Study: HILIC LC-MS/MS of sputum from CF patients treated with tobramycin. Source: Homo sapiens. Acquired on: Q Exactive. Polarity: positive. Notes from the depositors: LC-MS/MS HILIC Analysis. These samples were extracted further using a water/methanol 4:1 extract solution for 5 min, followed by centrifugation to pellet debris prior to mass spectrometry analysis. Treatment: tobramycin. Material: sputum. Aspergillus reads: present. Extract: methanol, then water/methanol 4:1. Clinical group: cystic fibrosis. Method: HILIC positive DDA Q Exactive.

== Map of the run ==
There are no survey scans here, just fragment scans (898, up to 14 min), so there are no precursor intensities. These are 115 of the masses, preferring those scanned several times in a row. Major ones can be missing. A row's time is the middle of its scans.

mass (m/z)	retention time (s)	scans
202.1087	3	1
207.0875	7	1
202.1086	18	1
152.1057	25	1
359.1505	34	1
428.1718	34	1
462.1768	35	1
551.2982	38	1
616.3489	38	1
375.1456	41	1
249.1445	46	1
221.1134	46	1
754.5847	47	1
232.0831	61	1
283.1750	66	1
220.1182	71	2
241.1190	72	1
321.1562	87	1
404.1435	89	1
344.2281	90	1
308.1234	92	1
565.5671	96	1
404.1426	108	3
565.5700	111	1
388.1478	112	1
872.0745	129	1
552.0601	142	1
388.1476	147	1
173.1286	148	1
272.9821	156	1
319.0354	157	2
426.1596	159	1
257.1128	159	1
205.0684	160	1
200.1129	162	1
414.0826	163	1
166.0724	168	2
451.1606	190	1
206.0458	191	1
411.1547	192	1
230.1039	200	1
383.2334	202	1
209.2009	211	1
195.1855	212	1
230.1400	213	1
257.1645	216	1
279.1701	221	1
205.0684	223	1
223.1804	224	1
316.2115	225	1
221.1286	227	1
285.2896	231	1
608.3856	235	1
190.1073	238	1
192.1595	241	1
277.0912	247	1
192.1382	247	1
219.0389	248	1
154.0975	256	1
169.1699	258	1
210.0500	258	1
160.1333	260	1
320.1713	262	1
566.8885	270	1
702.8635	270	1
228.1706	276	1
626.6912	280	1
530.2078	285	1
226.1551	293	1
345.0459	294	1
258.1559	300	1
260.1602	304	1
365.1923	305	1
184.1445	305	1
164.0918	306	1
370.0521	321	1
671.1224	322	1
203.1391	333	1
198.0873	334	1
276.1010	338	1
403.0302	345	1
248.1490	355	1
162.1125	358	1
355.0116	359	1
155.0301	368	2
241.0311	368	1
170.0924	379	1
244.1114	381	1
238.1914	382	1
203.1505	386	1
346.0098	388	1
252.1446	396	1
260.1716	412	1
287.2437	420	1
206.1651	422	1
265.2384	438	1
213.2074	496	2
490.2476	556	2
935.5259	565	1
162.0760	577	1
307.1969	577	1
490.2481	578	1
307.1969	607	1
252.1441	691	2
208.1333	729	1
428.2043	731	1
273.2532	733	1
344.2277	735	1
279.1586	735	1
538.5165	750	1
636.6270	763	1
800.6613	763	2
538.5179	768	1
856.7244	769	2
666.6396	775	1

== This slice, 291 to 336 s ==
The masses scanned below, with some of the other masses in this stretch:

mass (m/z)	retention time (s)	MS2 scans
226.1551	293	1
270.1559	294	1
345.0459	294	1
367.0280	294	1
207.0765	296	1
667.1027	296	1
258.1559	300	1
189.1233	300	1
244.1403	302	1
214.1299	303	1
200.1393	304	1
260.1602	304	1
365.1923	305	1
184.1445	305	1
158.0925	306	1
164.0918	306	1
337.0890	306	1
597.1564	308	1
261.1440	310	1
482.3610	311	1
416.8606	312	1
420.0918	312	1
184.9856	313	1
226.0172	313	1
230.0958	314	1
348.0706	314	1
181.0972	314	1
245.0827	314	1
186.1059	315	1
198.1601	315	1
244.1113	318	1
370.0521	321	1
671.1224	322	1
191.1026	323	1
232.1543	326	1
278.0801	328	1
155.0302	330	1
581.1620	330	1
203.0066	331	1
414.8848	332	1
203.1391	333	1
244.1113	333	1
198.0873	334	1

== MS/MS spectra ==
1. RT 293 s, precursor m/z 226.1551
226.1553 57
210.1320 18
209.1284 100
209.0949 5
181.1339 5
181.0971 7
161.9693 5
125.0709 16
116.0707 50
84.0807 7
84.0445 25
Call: Ion formula C11H20N3O2+; adduct and structure open.
Peak formulas, by exact mass:
226.1553: precursor
209.1284: C11H17N2O2+ (NH3 lost)
181.1339: C10H17N2O+ (CH3NO lost)
181.0971: C9H13N2O2+ (C2H7N lost)
125.0709: C6H9N2O+ (C5H11NO lost)
116.0707: C5H10NO2+ (C6H10N2 lost)
84.0807: C5H10N+ (C6H10N2O2 lost)
84.0445: C4H6NO+ (C7H14N2O lost)

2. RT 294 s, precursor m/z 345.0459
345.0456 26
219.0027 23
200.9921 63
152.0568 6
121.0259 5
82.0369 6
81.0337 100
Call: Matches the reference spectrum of Thymidine 5'-monophosphate. Formula C10H15N2O8P, ion [M+Na]+, structure Cc1cn(C2CC(O)C(COP(=O)(O)O)O2)c(=O)[nH]c1=O.
Peak formulas, by exact mass:
345.0456: precursor
200.9921: C5H7NaO5P+ (C5H8N2O3 lost)
121.0259: C5H6NaO2+
81.0337: C5H5O+

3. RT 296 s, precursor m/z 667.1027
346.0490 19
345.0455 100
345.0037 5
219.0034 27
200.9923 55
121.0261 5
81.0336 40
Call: Appears at about the same time as scan 2, and together they fit one molecule, C10H15N2O8P, as [M+Na]+ there and [2M+Na]+ here. The ion is then C20H30N4NaO16P2+.
Peak formulas, by exact mass:
200.9923: C5H7NaO5P+
121.0261: C5H6NaO2+
81.0336: C5H5O+

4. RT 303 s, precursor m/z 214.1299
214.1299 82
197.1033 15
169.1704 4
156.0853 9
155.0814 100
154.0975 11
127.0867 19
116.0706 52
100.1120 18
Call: Ion formula C8H16N5O2+; adduct and structure open.
Peak formulas, by exact mass:
214.1299: precursor
197.1033: C8H13N4O2+ (NH3 lost)
155.0814: C7H11N2O2+ (CH5N3 lost)
154.0975: C7H12N3O+ (CH4N2O lost)
127.0867: C6H11N2O+ (C2H5N3O lost)
116.0706: C5H10NO2+ (C3H6N4 lost)
100.1120: C6H14N+ (C2H2N4O2 lost)

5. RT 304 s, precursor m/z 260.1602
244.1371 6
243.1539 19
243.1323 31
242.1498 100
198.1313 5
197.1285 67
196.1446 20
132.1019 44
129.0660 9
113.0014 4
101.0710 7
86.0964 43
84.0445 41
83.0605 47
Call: Likely formula C11H21N3O4 ([M+H]+, ion C11H22N3O4+). Likely class: Carboxylic acids and derivatives.
Peak formulas, by exact mass:
242.1498: C11H20N3O3+ (H2O lost)
197.1285: C10H17N2O2+ (CH5NO2 lost)
196.1446: C10H18N3O+ (CH2O2 + H2O lost)
132.1019: C6H14NO2+ (C5H8N2O2 lost)
129.0660: C5H9N2O2+ (C6H13NO2 lost)
101.0710: C4H9N2O+ (C7H13NO3 lost)
86.0964: C5H12N+ (C6H10N2O4 lost)
84.0445: C4H6NO+ (C7H16N2O3 lost)
83.0605: C4H7N2+ (C7H15NO4 lost)
Chance of each structure for C11H21N3O4 [M+H]+:
Gln-Ile, CCC(C)C(NC(=O)C(N)CCC(N)=O)C(=O)O, p=0.10
Gln-Leu, CC(C)CC(NC(=O)C(N)CCC(N)=O)C(=O)O, p=0.06
other, p=0.84

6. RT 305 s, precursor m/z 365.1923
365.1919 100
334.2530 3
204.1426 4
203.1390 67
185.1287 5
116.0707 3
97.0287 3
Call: Mass differences fit C6H10O5 to 203.1390. Ranked ion formulas (unconfirmed): C15H29N2O8+, score 0.51. Assuming C15H29N2O8+: peaks explained: 203.1390 C9H19N2O3+, 185.1287 C9H17N2O2+, 116.0707 C5H10NO2+, 97.0287 C5H5O2+.

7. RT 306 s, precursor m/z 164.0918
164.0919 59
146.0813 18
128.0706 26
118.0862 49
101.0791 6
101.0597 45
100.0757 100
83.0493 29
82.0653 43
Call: Likely formula C6H13NO4 ([M+H]+, ion C6H14NO4+).
Peak formulas, by exact mass:
164.0919: precursor
146.0813: C6H12NO3+ (H2O lost)
128.0706: C6H10NO2+ (2 H2O lost)
118.0862: C5H12NO2+ (CH2O2 lost)
101.0597: C5H9O2+ (CH5NO2 lost)
100.0757: C5H10NO+ (CH2O2 + H2O lost)
83.0493: C5H7O+
82.0653: C5H8N+

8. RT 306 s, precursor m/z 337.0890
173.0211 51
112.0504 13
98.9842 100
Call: Likely formula C9H21O11P ([M+H]+, ion C9H22O11P+).
Peak formulas, by exact mass:
173.0211: C3H10O6P+ (C6H12O5 lost)
98.9842: H4O4P+
Chance of each structure for C9H21O11P [M+H]+:
O=P(O)(OCC(O)CO)OCC(O)C(O)C(O)C(O)CO (in silico), p=0.17
other, p=0.83

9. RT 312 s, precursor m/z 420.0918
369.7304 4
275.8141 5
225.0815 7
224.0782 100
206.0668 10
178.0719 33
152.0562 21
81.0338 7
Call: Likely formula C13H18N5O9P ([M+H]+, ion C13H19N5O9P+).
Peak formulas, by exact mass:
224.0782: C8H10N5O3+ (C5H9O6P lost)
81.0338: C5H5O+
Chance of each structure for C13H18N5O9P [M+H]+:
CC(Nc1nc2c(ncn2C2CC(O)C(COP(=O)(O)O)O2)c(=O)[nH]1)C(=O)O (in silico), p=0.14
CC(O)C(=O)Nc1nc(O)c2ncn(C3CC(O)C(COP(=O)(O)O)O3)c2n1 (in silico), p=0.04
other, p=0.82

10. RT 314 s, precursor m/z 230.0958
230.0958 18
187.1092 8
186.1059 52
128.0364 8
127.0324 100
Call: Putatively Ergothioneine (C9H15N3O2S, [M+H]+): C[N+](C)(C)C(Cc1c[nH]c(=S)[nH]1)C(=O)[O-].
Peak formulas, by exact mass:
230.0958: precursor
186.1059: C8H16N3S+ (CO2 lost)
127.0324: C5H7N2S+ (C4H9NO2 lost)

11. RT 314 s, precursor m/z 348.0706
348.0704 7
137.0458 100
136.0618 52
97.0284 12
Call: [M+H]+ of C10H14N5O7P, probably adenosine 5'-monophosphate, Nc1ncnc2c1ncn2C1OC(COP(=O)(O)O)C(O)C1O. Likely class: Purine nucleotides.
Peak formulas, by exact mass:
348.0704: precursor
137.0458: C5H5N4O+
136.0618: C5H6N5+ protonated adenine
97.0284: C5H5O2+
Chance of each structure for C10H14N5O7P [M+H]+:
adenosine 5'-monophosphate, Nc1ncnc2c1ncn2C1OC(COP(=O)(O)O)C(O)C1O, p=0.73
2'-Adenylic acid, Nc1ncnc2c1ncn2C1OC(CO)C(O)C1OP(=O)(O)O, p=0.04
3'-AMP, Nc1ncnc2c1ncn2C1OC(CO)C(OP(=O)(O)O)C1O, p=0.03
other, p=0.20

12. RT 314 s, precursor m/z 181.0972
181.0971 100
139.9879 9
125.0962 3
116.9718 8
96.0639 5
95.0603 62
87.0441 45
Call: Ion formula C9H13N2O2+; adduct and structure open.
Peak formulas, by exact mass:
181.0971: precursor
125.0962: C8H13O+ (CN2O lost)
95.0603: C5H7N2+ (C4H6O2 lost)
87.0441: C4H7O2+ (C5H6N2 lost)

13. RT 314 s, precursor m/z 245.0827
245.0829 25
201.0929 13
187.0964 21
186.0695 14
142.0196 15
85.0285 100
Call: Mass differences fit CO2 to 201.0929. Low-mass fragments fit 85.0285 C4H5O2+.

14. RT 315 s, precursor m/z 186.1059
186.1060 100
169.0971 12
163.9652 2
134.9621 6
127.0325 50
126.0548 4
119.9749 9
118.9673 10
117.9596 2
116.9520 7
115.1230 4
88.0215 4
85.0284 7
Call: Ion formula C8H16N3S+; adduct and structure open. Possibly formed in the source.
Peak formulas, by exact mass:
186.1060: precursor
127.0325: C5H7N2S+ (C3H9N lost)
115.1230: C6H15N2+ (C2HNS lost)
88.0215: C3H6NS+ (C5H10N2 lost)

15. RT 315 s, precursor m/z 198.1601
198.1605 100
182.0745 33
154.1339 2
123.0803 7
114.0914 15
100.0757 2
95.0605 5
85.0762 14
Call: Ion formula C10H20N3O+; adduct and structure open.
Peak formulas, by exact mass:
198.1605: precursor
154.1339: C8H16N3+ (C2H4O lost)
123.0803: C8H11O+ (C2H9N3 lost)
114.0914: C6H12NO+ (C4H8N2 lost)
100.0757: C5H10NO+ (C5H10N2 lost)
95.0605: C5H7N2+ (C5H13NO lost)
85.0762: C4H9N2+ (C6H11NO lost)

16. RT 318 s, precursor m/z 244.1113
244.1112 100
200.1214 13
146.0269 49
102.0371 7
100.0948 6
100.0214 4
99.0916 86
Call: Ion formula probably C10H18N3O2S+.
Peak formulas, by exact mass:
244.1112: precursor
200.1214: C9H18N3S+ (CO2 lost)
146.0269: C5H8NO2S+ (C5H10N2 lost)
102.0371: C4H8NS+ (C6H10N2O2 lost)
100.0214: C4H6NS+ (C6H12N2O2 lost)
99.0916: C5H11N2+ (C5H7NO2S lost)

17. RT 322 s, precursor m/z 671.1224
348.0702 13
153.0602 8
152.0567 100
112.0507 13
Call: Low-mass fragments fit 112.0507 C4H6N3O+. Ranked ion formulas (unconfirmed): C28H27N6O10S2+, score 0.11.

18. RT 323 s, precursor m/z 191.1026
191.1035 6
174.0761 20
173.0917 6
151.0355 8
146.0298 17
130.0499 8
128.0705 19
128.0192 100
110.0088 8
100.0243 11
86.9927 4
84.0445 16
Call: Likely formula C7H14N2O4 ([M+H]+, ion C7H15N2O4+). Much of the strong signal is not assigned to this ion.

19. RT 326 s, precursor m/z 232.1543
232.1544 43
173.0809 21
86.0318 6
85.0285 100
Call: CAR 4:0, C11H21NO4, [M+H]+ (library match).
Peak formulas, by exact mass:
232.1544: precursor
173.0809: C8H13O4+ (C3H9N lost)
85.0285: C4H5O2+ (C7H17NO2 lost)

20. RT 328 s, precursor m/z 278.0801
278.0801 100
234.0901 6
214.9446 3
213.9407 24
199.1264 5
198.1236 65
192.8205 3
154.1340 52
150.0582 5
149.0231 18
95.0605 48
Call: Mass differences fit SO3 to 198.1236. Low-mass fragments fit 154.1340 C8H16N3+, 95.0605 C5H7N2+. Ranked ion formulas (unconfirmed): C9H16N3O5S+, score 0.28.

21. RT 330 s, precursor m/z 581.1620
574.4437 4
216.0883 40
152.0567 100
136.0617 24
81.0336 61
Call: Likely formula C20H25N10O9P ([M+H]+, ion C20H26N10O9P+).
Peak formulas, by exact mass:
216.0883: C10H10N5O+
152.0567: C5H6N5O+
136.0617: C5H6N5+
81.0336: C5H5O+
Chance of each structure for C20H25N10O9P [M+H]+:
Nc1nc2c(ncn2C2CC(O)C(COP(=O)(O)OC3CC(n4cnc5c(N)ncnc54)OC3CO)O2)c(=O)[nH]1, p=0.25
Nc1nc2c(ncn2C2CC(O)C(COP(=O)(O)OCC3OC(n4cnc5c(N)ncnc54)CC3O)O2)c(=O)[nH]1, p=0.20
Nc1nc2c(ncn2C2CC(OP(=O)(O)OCC3OC(n4cnc5c(N)ncnc54)CC3O)C(CO)O2)c(=O)[nH]1, p=0.06
Nc1nc2c(ncn2C2OC(CO)CC2OP(=O)(O)OCC2OC(n3cnc4c(N)ncnc43)CC2O)c(=O)[nH]1, p=0.04
other, p=0.45

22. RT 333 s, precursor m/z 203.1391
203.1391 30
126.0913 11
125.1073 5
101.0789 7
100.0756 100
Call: [M+H]+ of C9H18N2O3; best candidate, uncertain: N-Acetylisoputreanine, CC(=O)NCCCNCCCC(=O)O. Likely class: Carboxylic acids and derivatives.
Peak formulas, by exact mass:
203.1391: precursor
126.0913: C7H12NO+ (C2H7NO2 lost)
125.1073: C7H13N2+ (C2H6O3 lost)
100.0756: C5H10NO+ (C4H9NO2 lost)
Chance of each structure for C9H18N2O3 [M+H]+:
N-Acetylisoputreanine, CC(=O)NCCCNCCCC(=O)O, p=0.67
other, p=0.33

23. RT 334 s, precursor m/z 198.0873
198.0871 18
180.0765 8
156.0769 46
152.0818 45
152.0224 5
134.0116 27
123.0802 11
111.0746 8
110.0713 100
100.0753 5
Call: Putatively N-Acetylhistidine (C8H11N3O3, [M+H]+): CC(O)=NC(Cc1cnc[nH]1)C(=O)O.
Peak formulas, by exact mass:
198.0871: precursor
180.0765: C8H10N3O2+ (H2O lost)
156.0769: C6H10N3O2+ (C2H2O lost)
152.0818: C7H10N3O+ (CH2O2 lost)
110.0713: C5H8N3+ histidine immonium

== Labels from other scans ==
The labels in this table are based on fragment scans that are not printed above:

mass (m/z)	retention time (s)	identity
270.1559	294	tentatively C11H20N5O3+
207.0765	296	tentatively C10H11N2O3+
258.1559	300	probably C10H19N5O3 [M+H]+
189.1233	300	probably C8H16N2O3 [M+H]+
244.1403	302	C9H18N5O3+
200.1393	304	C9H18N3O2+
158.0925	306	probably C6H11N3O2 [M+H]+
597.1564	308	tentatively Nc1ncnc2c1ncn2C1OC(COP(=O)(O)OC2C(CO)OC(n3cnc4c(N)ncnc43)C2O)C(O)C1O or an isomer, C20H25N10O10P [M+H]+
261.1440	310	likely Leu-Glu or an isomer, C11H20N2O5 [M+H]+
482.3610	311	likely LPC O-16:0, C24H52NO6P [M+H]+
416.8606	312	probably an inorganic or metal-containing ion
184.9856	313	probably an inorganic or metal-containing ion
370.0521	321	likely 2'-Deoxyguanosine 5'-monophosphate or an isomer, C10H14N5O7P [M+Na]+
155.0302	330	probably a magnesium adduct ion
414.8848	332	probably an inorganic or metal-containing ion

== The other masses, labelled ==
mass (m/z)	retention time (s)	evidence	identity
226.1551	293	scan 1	C11H20N3O2+
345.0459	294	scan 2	putatively Thymidine 5'-monophosphate, C10H15N2O8P [M+Na]+
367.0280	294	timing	probably [M+2Na-H]+ of the molecule that gives 345.0459 (putatively Thymidine 5'-monophosphate)
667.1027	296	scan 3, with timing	probably [2M+Na]+ of the molecule that gives 345.0459 (putatively Thymidine 5'-monophosphate)
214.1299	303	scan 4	C8H16N5O2+
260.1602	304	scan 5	probably C11H21N3O4 [M+H]+
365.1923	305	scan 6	not assigned
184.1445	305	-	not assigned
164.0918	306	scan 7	probably C6H13NO4 [M+H]+
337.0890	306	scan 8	probably C9H21O11P [M+H]+
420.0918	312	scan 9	probably C13H18N5O9P [M+H]+
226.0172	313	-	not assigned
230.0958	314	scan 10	putatively Ergothioneine, C9H15N3O2S [M+H]+
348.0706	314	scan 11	likely adenosine 5'-monophosphate, C10H14N5O7P [M+H]+
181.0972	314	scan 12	C9H13N2O2+
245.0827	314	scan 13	not assigned
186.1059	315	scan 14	probably C8H16N3S+
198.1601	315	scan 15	C10H20N3O+
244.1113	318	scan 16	tentatively C10H18N3O2S+
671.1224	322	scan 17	not assigned
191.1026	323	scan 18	probably C7H14N2O4 [M+H]+ (the spectrum may be mixed)
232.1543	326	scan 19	putatively CAR 4:0, C11H21NO4 [M+H]+
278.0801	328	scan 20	not assigned
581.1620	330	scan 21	probably C20H25N10O9P [M+H]+
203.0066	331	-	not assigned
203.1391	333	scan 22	tentatively N-Acetylisoputreanine, C9H18N2O3 [M+H]+
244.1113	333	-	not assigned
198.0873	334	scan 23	putatively N-Acetylhistidine, C8H11N3O3 [M+H]+

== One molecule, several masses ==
- At 294 s, 3 masses probably come from one molecule, putatively Thymidine 5'-monophosphate (C10H15N2O8P): 345.0459 [M+Na]+, 367.0280 [M+2Na-H]+ and 667.1027 [2M+Na]+.